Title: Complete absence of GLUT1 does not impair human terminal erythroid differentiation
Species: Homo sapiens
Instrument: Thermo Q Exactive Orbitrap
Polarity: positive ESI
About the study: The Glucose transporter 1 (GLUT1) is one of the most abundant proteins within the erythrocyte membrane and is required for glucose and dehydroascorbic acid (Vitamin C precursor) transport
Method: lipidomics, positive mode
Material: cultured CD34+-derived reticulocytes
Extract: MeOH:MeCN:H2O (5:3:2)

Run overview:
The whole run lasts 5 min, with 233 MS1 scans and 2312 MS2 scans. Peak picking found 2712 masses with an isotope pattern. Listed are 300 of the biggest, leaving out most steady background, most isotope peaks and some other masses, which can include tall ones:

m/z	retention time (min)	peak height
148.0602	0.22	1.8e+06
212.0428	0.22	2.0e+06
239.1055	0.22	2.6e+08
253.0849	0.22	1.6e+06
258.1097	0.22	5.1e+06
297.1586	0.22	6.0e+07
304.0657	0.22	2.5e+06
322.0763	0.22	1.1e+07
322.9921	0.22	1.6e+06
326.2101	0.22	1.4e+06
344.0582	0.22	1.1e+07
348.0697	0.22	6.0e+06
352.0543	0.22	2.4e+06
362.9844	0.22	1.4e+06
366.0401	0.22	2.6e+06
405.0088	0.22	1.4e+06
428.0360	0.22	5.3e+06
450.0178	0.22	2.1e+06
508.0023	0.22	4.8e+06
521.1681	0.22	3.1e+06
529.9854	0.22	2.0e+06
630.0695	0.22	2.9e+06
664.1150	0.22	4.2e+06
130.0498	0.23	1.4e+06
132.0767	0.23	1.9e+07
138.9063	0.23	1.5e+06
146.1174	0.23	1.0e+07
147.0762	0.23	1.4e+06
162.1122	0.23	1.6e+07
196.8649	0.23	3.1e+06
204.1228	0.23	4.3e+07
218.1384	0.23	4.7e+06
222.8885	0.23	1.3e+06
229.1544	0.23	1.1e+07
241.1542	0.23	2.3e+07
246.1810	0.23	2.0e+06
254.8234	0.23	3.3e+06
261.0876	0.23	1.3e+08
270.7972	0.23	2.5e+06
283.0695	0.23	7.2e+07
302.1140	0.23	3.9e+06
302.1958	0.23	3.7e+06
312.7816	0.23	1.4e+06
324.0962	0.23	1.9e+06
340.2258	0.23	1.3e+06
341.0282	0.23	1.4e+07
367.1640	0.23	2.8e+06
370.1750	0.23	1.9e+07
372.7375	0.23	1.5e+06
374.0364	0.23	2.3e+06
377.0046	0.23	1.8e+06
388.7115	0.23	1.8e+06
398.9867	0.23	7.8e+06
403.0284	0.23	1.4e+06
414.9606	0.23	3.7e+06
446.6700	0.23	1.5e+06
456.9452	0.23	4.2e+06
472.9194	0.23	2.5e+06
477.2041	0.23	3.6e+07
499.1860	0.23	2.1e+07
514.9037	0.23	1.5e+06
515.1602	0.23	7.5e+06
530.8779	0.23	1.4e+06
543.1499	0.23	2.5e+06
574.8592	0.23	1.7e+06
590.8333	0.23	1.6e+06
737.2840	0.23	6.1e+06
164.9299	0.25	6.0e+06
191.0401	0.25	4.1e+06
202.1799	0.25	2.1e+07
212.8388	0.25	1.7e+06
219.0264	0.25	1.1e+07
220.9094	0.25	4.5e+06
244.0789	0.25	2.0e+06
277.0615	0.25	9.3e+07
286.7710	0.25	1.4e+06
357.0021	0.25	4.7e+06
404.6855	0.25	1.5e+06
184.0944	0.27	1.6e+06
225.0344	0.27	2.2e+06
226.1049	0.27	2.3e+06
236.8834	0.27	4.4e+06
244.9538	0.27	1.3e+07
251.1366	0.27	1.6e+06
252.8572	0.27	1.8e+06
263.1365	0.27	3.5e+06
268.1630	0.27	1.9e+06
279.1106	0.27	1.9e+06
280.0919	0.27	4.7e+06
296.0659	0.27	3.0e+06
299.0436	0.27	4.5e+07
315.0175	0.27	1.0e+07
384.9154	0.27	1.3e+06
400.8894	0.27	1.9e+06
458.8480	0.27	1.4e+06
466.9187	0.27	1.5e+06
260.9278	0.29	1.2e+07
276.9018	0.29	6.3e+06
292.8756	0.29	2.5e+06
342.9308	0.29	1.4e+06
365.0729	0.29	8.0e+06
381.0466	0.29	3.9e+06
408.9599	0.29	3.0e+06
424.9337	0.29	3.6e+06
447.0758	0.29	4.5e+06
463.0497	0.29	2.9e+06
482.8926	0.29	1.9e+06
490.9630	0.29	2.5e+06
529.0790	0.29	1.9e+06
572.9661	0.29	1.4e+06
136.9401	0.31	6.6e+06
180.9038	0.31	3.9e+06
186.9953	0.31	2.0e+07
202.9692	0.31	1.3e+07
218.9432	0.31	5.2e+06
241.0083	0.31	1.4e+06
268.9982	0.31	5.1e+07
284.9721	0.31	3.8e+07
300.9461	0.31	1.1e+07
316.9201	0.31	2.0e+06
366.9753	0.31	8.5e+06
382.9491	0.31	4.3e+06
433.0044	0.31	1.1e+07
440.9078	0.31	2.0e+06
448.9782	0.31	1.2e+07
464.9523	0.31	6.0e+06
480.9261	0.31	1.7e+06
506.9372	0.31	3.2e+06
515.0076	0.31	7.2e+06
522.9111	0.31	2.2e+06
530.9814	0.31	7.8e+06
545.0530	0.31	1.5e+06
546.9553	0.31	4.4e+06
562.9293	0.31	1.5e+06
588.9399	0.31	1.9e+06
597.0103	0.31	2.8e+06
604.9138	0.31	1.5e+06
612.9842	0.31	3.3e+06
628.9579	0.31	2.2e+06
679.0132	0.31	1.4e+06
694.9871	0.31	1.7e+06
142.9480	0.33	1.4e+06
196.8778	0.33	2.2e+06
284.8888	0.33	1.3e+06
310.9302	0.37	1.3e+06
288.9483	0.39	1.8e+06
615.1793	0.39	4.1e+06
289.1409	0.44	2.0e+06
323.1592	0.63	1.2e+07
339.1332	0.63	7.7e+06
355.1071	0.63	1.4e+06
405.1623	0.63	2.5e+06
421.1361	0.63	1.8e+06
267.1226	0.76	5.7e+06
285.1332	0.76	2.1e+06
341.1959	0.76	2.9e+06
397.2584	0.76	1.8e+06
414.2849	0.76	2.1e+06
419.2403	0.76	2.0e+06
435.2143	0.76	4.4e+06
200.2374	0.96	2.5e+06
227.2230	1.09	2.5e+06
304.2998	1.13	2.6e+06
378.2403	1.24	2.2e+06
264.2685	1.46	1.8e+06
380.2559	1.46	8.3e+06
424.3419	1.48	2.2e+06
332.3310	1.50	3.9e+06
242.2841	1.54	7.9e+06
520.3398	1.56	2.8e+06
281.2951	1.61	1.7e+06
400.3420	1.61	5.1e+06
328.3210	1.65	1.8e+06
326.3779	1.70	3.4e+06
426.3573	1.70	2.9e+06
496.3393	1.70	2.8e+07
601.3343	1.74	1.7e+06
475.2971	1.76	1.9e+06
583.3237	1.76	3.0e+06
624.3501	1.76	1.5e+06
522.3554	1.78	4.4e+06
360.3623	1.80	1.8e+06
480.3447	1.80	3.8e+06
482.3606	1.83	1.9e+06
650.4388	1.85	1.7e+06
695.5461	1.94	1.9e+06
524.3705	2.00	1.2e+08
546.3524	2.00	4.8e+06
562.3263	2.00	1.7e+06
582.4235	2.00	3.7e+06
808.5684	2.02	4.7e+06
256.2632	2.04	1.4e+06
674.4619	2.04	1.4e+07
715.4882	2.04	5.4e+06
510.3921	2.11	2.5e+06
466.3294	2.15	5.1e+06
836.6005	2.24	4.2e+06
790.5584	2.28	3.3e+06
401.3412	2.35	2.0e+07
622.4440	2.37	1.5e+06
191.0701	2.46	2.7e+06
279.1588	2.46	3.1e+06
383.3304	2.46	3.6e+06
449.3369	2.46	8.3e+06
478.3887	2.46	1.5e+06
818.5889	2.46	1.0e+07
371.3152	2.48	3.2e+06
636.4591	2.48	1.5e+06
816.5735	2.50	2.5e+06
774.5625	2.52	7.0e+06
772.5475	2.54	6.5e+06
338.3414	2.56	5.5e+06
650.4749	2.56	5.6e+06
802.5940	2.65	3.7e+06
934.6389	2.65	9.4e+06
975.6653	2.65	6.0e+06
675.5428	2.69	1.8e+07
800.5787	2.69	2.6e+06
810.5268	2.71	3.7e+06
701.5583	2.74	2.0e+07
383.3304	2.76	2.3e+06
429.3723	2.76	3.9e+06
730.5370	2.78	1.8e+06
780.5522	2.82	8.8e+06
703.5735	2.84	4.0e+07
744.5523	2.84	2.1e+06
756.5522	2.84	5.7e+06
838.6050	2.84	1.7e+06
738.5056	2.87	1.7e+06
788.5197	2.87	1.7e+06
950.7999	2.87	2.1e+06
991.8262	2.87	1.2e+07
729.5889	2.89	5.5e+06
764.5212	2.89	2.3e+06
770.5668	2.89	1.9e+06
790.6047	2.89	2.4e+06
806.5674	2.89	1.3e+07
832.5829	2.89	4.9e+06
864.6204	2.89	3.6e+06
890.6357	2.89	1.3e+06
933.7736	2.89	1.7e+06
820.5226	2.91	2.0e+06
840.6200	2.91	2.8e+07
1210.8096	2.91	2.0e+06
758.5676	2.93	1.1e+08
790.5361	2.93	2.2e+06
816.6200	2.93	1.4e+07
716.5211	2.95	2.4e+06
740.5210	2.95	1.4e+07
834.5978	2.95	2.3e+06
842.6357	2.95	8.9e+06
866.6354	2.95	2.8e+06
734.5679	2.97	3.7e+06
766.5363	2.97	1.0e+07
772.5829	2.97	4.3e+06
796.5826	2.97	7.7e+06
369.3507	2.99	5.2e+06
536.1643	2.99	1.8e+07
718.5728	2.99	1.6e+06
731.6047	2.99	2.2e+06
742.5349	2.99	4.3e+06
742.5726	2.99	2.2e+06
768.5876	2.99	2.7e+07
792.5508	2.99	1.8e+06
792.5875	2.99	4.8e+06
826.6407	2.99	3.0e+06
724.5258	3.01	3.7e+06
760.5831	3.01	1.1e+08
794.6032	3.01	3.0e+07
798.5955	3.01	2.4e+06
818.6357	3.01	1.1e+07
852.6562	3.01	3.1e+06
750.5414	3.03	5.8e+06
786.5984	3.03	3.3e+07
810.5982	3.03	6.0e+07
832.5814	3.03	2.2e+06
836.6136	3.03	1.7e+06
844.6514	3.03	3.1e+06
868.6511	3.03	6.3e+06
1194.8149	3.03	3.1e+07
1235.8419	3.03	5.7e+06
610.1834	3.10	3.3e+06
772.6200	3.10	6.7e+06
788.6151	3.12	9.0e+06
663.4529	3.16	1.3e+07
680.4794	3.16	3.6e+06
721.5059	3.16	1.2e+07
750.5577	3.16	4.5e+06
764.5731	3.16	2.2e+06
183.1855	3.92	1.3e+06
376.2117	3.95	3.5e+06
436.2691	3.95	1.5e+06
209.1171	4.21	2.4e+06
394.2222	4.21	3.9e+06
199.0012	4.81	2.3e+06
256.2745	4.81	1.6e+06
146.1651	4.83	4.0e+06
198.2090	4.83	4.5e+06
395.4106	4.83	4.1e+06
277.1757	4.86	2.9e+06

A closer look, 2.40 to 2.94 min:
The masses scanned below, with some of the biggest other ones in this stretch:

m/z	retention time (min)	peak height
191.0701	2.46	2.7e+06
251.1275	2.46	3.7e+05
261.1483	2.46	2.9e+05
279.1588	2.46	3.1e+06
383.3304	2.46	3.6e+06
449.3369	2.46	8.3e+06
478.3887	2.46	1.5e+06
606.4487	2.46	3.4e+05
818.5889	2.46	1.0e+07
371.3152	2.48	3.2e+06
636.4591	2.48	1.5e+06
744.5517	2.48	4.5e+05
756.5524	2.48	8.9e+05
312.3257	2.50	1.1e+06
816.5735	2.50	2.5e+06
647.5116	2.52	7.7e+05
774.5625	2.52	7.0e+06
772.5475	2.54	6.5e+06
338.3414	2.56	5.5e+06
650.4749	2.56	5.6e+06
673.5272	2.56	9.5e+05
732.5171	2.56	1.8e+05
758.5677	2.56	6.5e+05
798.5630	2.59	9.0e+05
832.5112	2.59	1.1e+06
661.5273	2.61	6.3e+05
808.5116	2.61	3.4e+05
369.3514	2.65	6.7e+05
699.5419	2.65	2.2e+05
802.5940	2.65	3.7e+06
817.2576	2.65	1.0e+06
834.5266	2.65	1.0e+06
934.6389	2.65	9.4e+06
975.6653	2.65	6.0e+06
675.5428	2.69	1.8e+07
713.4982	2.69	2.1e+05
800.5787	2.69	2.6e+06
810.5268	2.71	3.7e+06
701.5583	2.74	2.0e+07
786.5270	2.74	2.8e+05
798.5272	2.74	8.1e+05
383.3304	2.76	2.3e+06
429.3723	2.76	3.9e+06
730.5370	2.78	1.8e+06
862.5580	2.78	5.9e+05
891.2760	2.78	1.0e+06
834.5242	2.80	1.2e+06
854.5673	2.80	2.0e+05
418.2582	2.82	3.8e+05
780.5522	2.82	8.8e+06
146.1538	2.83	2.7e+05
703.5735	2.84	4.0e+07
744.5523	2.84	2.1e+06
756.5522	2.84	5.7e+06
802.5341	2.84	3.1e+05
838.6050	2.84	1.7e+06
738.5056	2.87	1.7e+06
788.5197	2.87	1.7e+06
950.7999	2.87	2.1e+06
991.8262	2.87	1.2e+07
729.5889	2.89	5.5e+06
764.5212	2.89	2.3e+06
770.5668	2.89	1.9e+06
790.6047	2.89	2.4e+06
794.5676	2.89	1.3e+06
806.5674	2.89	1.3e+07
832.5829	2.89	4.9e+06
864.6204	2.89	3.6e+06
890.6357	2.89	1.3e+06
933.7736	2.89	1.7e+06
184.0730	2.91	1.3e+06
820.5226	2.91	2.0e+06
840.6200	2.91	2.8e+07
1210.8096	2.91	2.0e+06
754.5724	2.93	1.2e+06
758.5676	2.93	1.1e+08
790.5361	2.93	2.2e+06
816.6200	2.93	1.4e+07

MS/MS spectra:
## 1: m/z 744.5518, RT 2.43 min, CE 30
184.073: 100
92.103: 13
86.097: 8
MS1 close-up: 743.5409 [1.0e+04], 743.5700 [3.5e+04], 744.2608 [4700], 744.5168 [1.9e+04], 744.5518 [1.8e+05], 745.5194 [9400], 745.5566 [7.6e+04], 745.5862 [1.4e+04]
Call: The ion is C41H79NO8P+. Confidence 1.00. Class: Glycerophospholipids.
Annotated peaks:
  86.097 C5H12N+
  184.073 C5H15NO4P+

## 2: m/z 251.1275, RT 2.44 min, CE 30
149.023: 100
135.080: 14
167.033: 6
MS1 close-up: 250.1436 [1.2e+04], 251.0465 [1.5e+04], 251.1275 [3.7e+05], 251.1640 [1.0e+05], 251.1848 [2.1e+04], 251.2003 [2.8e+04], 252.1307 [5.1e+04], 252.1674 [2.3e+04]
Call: C14H19O4+; most likely C14H18O4 as [M+H]+. No structure assigned. Confidence 0.98. Class: Benzene and substituted derivatives.
Possible structures for C14H18O4 [M+H]+ (probability):
  0.17 Diisopropyl phthalate, CC(C)OC(=O)c1ccccc1C(=O)OC(C)C
  0.07 Dipropyl phthalate, CCCOC(=O)c1ccccc1C(=O)OCCC
  0.76 not listed
Annotated peaks:
  135.080 C9H11O+
  149.023 C8H5O3+
  167.033 C8H7O4+ (loss of C6H12)

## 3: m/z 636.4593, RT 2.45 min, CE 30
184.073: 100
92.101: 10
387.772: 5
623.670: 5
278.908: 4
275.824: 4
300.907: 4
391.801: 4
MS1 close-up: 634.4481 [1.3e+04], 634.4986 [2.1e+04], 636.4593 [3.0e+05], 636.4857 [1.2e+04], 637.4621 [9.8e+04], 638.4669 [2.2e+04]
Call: Lipid: PC 25:0 (C33H66NO8P, [M+H]+).
Annotated peaks:
  184.073 C5H15NO4P+

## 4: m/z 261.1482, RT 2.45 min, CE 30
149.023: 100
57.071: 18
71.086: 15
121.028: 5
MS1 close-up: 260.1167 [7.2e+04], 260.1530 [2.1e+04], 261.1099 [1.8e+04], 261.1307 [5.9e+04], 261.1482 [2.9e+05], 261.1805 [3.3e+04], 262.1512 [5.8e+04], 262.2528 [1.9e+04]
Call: The ion is C16H21O3+. Confidence 1.00. Class: Benzene and substituted derivatives.
Annotated peaks:
  57.071 C4H9+
  71.086 C5H11+
  121.028 C7H5O2+
  149.023 C8H5O3+

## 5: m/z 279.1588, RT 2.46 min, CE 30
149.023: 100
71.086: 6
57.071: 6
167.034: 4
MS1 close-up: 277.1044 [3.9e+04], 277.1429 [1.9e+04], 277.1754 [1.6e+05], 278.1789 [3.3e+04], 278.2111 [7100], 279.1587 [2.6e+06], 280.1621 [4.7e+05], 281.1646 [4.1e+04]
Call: Tentatively MEHP, CCCCC(CC)COC(=O)c1ccccc1C(=O)O (C16H22O4, [M+H]+). Confidence 0.58. Class: Benzene and substituted derivatives.
Possible structures for C16H22O4 [M+H]+ (probability):
  0.58 MEHP, CCCCC(CC)COC(=O)c1ccccc1C(=O)O
  0.04 Octyl hydrogen phthalate, CCCCCCCCOC(=O)c1ccccc1C(=O)O
  0.38 not listed
Annotated peaks:
  57.071 C4H9+
  71.086 C5H11+
  149.023 C8H5O3+
  167.034 C8H7O4+

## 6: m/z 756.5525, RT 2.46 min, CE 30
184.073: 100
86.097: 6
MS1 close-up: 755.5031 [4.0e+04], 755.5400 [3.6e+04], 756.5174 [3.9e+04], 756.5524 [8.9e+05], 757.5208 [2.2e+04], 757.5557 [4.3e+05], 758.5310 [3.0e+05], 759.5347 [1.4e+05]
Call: PC 34:3, C42H78NO8P, [M+H]+; phosphatidylcholine by its class-specific fragments. Sum composition; the individual chains are not resolved.
Annotated peaks:
  86.097 C5H12N+
  184.073 C5H15NO4P+

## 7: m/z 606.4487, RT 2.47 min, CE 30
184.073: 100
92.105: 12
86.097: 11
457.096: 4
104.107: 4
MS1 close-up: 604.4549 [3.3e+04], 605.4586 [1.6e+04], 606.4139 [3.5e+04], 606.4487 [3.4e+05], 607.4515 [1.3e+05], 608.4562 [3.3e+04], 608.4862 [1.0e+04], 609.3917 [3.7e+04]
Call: Fragments are those of a lysophosphatidylcholine. Mass fits LPC 24:1, C32H64NO7P, as [M+H]+. Double-bond position and branching are not determined.
Annotated peaks:
  86.097 C5H12N+
  104.107 C5H14NO+
  184.073 C5H15NO4P+

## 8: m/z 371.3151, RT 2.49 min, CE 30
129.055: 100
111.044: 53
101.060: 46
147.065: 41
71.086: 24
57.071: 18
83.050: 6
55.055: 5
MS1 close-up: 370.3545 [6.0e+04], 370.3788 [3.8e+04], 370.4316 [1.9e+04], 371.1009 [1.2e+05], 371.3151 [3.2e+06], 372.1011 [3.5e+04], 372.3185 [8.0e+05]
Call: Putatively Di(2-ethylhexyl) adipate (C22H42O4, [M+H]+): CCCCC(CC)COC(=O)CCCCC(=O)OCC(CC)CCCC Stereochemistry is not determined. (Fatty Acyls).
Annotated peaks:
  55.055 C4H7+
  57.071 C4H9+ from *CCCC
  71.086 C5H11+
  83.050 C5H7O+
  101.060 C5H9O2+
  111.044 C6H7O2+
  129.055 C6H9O3+
  147.065 C6H11O4+

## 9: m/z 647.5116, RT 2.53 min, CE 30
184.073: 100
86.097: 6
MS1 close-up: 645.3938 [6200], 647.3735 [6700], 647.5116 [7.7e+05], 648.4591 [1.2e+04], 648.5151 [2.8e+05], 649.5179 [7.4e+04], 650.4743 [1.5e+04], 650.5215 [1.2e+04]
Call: Fragments are those of a sphingomyelin. Mass fits SM 30:1;O2, C35H71N2O6P, as [M+H]+. Sum composition; the individual chains are not resolved.
Annotated peaks:
  86.097 C5H12N+
  184.073 C5H15NO4P+

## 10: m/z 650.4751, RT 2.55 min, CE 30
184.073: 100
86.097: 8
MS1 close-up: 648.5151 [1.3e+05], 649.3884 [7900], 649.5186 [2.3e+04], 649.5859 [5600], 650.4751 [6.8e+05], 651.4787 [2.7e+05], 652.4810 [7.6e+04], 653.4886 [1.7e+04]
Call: Fragments are those of a phosphatidylcholine. Mass fits PC 26:0, C34H68NO8P, as [M+H]+. Sum composition; the individual chains are not resolved.
Annotated peaks:
  86.097 C5H12N+
  184.073 C5H15NO4P+

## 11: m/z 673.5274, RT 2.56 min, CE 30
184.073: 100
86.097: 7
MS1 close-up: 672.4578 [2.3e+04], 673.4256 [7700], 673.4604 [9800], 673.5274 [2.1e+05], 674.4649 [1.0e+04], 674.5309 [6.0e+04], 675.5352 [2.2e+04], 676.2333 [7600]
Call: Fragments are those of a sphingomyelin. Mass fits SM 32:2;O2, C37H73N2O6P, as [M+H]+. Sum composition; the individual chains are not resolved.
Annotated peaks:
  86.097 C5H12N+
  184.073 C5H15NO4P+

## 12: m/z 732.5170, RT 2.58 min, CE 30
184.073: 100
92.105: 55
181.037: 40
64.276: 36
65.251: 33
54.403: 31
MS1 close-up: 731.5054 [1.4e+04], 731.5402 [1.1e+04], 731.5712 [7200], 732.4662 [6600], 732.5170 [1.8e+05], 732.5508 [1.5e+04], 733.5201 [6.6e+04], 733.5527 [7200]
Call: C39H75NO9P+; most likely C39H76NO10P as [M+H-H2O]+. No structure assigned. Much of the strong signal is not assigned to this ion.

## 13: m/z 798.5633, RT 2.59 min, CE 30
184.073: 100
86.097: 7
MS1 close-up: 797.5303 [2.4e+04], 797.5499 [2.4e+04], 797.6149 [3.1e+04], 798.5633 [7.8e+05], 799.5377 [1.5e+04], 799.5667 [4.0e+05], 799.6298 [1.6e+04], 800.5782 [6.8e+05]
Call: Lipid PC 36:4;O (C44H80NO9P, [M+H]+); chains and positions are not fixed. Confidence 0.97.
Annotated peaks:
  86.097 C5H12N+
  184.073 C5H15NO4P+

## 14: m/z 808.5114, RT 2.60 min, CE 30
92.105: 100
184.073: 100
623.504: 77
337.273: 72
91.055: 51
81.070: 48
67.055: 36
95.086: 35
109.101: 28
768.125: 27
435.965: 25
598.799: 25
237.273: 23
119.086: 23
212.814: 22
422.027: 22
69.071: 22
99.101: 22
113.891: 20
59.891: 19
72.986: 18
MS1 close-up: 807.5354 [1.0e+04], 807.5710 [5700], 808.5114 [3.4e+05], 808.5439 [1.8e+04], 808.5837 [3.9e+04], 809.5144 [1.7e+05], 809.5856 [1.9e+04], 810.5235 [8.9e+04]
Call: [M+H]+ of PS 38:6, C44H74NO10P (rule-based lipid annotation).
Annotated peaks:
  67.055 C5H7+
  69.071 C5H9+
  81.070 C6H9+
  91.055 C7H7+
  95.086 C7H11+
  109.101 C8H13+
  119.086 C9H11+

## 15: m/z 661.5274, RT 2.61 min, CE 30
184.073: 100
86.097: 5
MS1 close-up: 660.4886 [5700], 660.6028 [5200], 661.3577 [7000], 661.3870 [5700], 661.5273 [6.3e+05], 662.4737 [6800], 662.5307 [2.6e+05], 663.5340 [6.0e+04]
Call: SM 31:1;O2, C36H73N2O6P, [M+H]+; sphingomyelin by its class-specific fragments. Only the total of carbons and double bonds is known.
Annotated peaks:
  86.097 C5H12N+
  184.073 C5H15NO4P+

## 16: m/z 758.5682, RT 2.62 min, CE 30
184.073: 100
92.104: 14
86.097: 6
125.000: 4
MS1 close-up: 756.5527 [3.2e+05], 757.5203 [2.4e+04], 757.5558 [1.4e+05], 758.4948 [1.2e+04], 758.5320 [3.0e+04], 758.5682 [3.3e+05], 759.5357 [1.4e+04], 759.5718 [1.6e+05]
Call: Lipid: PC 34:2 (C42H80NO8P, [M+H]+). Sum composition; the individual chains are not resolved.
Annotated peaks:
  86.097 C5H12N+
  125.000 C2H6O4P+
  184.073 C5H15NO4P+

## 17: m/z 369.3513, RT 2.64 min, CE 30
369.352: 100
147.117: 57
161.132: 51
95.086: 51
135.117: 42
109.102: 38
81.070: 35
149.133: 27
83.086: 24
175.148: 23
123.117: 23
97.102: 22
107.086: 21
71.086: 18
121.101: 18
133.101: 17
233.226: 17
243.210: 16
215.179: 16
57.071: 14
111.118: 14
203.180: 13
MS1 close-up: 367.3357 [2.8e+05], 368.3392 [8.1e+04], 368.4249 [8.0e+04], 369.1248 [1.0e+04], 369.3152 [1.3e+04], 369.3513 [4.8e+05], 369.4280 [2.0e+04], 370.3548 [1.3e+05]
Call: The ion is C27H45+. Confidence 1.00. Class: Steroids and steroid derivatives. May be an in-source fragment.
Annotated peaks:
  57.071 C4H9+
  71.086 C5H11+
  81.070 C6H9+
  83.086 C6H11+
  95.086 C7H11+
  97.102 C7H13+
  107.086 C8H11+
  109.102 C8H13+
  111.118 C8H15+
  121.101 C9H13+
  123.117 C9H15+
  133.101 C10H13+
  135.117 C10H15+
  147.117 C11H15+
  149.133 C11H17+
  161.132 C12H17+
  175.148 C13H19+
  203.180 C15H23+
  215.179 C16H23+
  233.226 C17H29+
  369.352 precursor

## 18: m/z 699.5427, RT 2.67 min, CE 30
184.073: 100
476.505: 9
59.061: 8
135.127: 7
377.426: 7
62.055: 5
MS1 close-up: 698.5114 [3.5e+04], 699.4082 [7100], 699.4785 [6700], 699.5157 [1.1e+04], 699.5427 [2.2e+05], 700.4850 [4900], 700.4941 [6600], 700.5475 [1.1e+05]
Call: Fragments are those of a sphingomyelin. Mass fits SM 34:3;O2, C39H75N2O6P, as [M+H]+.
Annotated peaks:
  59.061 C2H7N2+
  184.073 C5H15NO4P+

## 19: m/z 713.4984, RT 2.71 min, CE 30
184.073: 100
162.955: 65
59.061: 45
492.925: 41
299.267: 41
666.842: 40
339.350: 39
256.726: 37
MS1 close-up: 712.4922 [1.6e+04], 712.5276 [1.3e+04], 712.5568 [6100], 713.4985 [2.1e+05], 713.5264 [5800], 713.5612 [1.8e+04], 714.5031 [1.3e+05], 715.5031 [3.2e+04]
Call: The ion is C37H75KN2O6P+. Another ion of the same compound would help confirm this. Confidence 0.98.
Annotated peaks:
  59.061 C2H7N2+

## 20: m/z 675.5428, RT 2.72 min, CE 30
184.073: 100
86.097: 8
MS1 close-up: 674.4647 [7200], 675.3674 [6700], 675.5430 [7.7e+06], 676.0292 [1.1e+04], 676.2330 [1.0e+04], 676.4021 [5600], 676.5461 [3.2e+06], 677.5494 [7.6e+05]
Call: sphingomyelin; SM 32:1;O2; C37H75N2O6P; [M+H]+. Only the total of carbons and double bonds is known.
Annotated peaks:
  86.097 C5H12N+
  184.073 C5H15NO4P+

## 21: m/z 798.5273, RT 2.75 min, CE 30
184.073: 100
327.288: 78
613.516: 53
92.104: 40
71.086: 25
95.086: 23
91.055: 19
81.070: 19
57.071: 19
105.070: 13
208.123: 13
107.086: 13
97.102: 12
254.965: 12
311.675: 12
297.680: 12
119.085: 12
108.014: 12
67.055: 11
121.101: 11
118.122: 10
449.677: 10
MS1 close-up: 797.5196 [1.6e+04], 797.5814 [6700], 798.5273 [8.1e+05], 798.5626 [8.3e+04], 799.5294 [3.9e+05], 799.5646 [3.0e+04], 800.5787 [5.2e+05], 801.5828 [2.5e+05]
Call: Lipid PS 37:4 (C43H76NO10P, [M+H]+); chains and positions are not fixed. Confidence 0.95.
Annotated peaks:
  57.071 C4H9+
  67.055 C5H7+
  71.086 C5H11+
  81.070 C6H9+
  91.055 C7H7+
  95.086 C7H11+
  97.102 C7H13+
  105.070 C8H9+
  107.086 C8H11+
  118.122 C6H16NO+
  119.085 C9H11+
  121.101 C9H13+
  184.073 C5H15NO4P+

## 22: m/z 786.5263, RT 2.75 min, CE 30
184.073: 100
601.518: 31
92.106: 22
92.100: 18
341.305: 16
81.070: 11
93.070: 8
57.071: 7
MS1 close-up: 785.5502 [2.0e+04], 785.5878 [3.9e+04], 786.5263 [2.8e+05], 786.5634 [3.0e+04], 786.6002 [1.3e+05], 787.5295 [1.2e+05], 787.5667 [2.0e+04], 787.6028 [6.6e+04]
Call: Fragments are those of a phosphatidylserine. Mass fits PS 36:3, C42H76NO10P, as [M+H]+. Only the total of carbons and double bonds is known.
Annotated peaks:
  57.071 C4H9+
  81.070 C6H9+
  93.070 C7H9+

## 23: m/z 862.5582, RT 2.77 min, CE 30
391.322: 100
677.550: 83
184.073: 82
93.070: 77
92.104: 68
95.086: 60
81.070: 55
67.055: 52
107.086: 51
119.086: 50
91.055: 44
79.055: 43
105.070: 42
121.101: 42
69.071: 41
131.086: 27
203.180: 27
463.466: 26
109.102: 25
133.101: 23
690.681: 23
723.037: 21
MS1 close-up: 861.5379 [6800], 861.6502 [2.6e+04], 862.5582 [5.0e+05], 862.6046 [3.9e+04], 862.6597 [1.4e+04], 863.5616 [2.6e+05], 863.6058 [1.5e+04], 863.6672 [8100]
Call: PS 42:7, C48H80NO10P, [M+H]+; phosphatidylserine by its class-specific fragments.
Annotated peaks:
  67.055 C5H7+
  69.071 C5H9+
  79.055 C6H7+
  81.070 C6H9+
  91.055 C7H7+
  93.070 C7H9+
  95.086 C7H11+
  105.070 C8H9+
  107.086 C8H11+
  109.102 C8H13+
  119.086 C9H11+
  121.101 C9H13+
  131.086 C10H11+
  133.101 C10H13+
  203.180 C15H23+
  391.322 C25H43O3+

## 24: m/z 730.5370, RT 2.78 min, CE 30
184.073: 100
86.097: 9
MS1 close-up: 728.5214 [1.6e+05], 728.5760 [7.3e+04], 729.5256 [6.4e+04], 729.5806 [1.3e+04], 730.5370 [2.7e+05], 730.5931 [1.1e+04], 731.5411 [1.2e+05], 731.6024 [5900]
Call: The ion is C40H77NO8P+. Confidence 1.00. Class: Glycerophospholipids.
Annotated peaks:
  86.097 C5H12N+
  184.073 C5H15NO4P+

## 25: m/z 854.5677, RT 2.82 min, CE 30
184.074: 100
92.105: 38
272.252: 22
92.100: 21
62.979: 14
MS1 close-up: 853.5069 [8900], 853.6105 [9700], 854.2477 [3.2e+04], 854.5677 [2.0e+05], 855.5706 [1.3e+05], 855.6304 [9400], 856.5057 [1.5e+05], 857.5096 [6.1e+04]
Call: phosphatidylcholine; PC 42:10; C50H80NO8P; [M+H]+.
Annotated peaks:
  184.074 C5H15NO4P+

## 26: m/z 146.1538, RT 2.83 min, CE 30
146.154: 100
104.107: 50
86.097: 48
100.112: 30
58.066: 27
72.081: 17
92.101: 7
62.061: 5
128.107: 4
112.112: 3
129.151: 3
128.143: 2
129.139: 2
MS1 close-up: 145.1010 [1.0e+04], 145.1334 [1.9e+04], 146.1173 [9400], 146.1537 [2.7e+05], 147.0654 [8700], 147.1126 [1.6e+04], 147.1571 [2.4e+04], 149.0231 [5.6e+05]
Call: C8H20NO+; most likely C8H19NO as [M+H]+. No structure assigned. Confidence 0.90. Class: Organonitrogen compounds.
Possible structures for C8H19NO [M+H]+ (probability):
  0.31 N-ethyl-N-propylpropan-1-amine oxide, CCC[N+]([O-])(CC)CCC
  0.06 CCCC[N+](C)([O-])CCC (in silico)
  0.63 not listed
Annotated peaks:
  58.066 C3H8N+ (loss of C5H12O)
  62.061 C2H8NO+ (loss of C6H12)
  72.081 C4H10N+ (loss of C4H10O)
  86.097 C5H12N+ (loss of C3H8O)
  100.112 C6H14N+ (loss of C2H6O)
  104.107 C5H14NO+ (loss of C3H6)
  112.112 C7H14N+
  128.143 C8H18N+ (loss of H2O)
  146.154 precursor

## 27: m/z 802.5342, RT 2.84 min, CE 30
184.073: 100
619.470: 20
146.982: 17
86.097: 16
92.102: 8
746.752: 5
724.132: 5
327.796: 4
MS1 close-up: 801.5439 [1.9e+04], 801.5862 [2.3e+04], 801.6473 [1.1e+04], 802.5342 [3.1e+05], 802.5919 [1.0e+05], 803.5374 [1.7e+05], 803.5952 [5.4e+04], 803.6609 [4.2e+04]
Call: The ion is C44H78NNaO8P+. Confidence 0.98. Class: Glycerophospholipids. Another ion of the same compound would help confirm this.
Annotated peaks:
  86.097 C5H12N+
  146.982 C2H5NaO4P+

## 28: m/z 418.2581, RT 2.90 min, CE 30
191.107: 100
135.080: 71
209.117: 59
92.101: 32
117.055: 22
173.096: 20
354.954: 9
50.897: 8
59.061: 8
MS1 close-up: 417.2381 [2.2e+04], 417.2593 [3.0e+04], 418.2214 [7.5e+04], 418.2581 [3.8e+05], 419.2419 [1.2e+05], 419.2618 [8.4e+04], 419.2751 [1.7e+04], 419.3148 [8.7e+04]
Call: C24H36NO5+; most likely C24H32O5 as [M+NH4]+. No structure assigned. Confidence 0.98. Class: Benzene and substituted derivatives.
Possible structures for C24H32O5 [M+NH4]+ (probability):
  0.27 CCCOCC(O)COc1ccc(C(C)(C)c2ccc(OCC3CO3)cc2)cc1
  0.16 CC(C)OCC(O)COc1ccc(C(C)(C)c2ccc(OCC3CO3)cc2)cc1 (in silico)
  0.57 not listed
Annotated peaks:
  117.055 C5H9O3+
  135.080 C9H11O+
  173.096 C12H13O+
  191.107 C12H15O2+
  209.117 C12H17O3+

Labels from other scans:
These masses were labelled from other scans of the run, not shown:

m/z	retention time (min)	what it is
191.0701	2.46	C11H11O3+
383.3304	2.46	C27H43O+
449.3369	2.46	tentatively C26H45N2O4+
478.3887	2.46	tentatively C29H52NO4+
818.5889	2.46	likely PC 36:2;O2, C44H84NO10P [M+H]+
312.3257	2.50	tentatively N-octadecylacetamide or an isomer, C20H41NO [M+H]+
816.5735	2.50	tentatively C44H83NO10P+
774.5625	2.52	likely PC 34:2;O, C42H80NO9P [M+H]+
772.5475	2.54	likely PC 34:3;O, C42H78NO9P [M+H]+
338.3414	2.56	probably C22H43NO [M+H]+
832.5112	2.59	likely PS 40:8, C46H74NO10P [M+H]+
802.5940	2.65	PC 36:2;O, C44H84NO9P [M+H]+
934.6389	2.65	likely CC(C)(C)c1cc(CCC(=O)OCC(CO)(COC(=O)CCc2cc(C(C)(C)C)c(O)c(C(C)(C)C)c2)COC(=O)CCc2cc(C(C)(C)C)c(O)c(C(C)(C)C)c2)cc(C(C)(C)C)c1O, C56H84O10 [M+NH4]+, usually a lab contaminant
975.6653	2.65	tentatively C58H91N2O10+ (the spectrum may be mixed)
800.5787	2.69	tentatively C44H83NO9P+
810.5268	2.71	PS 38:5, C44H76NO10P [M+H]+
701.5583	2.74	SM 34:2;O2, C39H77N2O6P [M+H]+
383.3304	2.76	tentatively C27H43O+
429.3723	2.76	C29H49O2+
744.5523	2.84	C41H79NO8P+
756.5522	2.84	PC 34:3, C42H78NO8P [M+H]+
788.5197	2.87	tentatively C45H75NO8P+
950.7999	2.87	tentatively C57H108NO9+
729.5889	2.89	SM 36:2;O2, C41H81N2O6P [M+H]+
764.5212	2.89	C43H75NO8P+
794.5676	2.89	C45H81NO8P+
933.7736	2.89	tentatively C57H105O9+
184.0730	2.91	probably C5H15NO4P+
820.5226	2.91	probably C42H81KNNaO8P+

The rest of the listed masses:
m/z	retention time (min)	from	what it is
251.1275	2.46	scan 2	probably C14H18O4 [M+H]+
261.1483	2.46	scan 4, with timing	probably [M+H-H2O]+ of the molecule that gives 279.1588 (tentatively MEHP), usually a lab contaminant
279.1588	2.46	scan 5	tentatively MEHP, C16H22O4 [M+H]+, usually a lab contaminant
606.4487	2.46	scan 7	LPC 24:1, C32H64NO7P [M+H]+
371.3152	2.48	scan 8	putatively Di(2-ethylhexyl) adipate, C22H42O4 [M+H]+, usually a lab contaminant
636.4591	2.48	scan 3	PC 25:0, C33H66NO8P [M+H]+
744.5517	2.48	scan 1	C41H79NO8P+
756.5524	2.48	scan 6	PC 34:3, C42H78NO8P [M+H]+
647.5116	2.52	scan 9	SM 30:1;O2, C35H71N2O6P [M+H]+
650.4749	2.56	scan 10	PC 26:0, C34H68NO8P [M+H]+
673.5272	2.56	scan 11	SM 32:2;O2, C37H73N2O6P [M+H]+
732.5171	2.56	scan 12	probably C39H76NO10P [M+H-H2O]+ (the spectrum may be mixed)
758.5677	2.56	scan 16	PC 34:2, C42H80NO8P [M+H]+
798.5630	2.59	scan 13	PC 36:4;O, C44H80NO9P [M+H]+
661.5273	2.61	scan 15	SM 31:1;O2, C36H73N2O6P [M+H]+
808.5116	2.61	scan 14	PS 38:6, C44H74NO10P [M+H]+
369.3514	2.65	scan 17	C27H45+
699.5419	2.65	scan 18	SM 34:3;O2, C39H75N2O6P [M+H]+
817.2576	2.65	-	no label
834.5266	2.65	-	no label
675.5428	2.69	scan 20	SM 32:1;O2, C37H75N2O6P [M+H]+
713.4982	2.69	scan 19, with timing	probably [M+K]+ of the molecule that gives 675.5428 (SM 32:1;O2)
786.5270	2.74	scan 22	PS 36:3, C42H76NO10P [M+H]+
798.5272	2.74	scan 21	PS 37:4, C43H76NO10P [M+H]+
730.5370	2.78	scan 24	C40H77NO8P+
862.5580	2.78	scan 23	PS 42:7, C48H80NO10P [M+H]+
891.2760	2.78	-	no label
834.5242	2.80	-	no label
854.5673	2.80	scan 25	PC 42:10, C50H80NO8P [M+H]+
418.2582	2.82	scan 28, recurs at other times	probably C24H32O5 [M+NH4]+ (perhaps background, or a peak's tail)
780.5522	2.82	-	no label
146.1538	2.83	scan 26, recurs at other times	probably C8H19NO [M+H]+ (perhaps background, or a peak's tail)
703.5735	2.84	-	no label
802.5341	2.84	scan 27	probably C44H78NNaO8P+
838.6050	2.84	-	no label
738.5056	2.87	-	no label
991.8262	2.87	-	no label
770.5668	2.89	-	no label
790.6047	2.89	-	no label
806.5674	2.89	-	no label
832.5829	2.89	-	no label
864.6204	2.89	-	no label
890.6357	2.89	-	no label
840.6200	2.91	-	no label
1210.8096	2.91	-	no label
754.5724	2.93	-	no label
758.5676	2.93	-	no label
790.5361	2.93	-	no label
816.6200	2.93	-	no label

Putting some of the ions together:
- At 2.46 min, 2 masses probably come from one molecule, tentatively MEHP (C16H22O4), usually a lab contaminant: 279.1588 [M+H]+ and 261.1483 [M+H-H2O]+.
- At 2.69 min, 2 masses probably come from one molecule, SM 32:1;O2 (C37H75N2O6P): 675.5428 [M+H]+ and 713.4982 [M+K]+.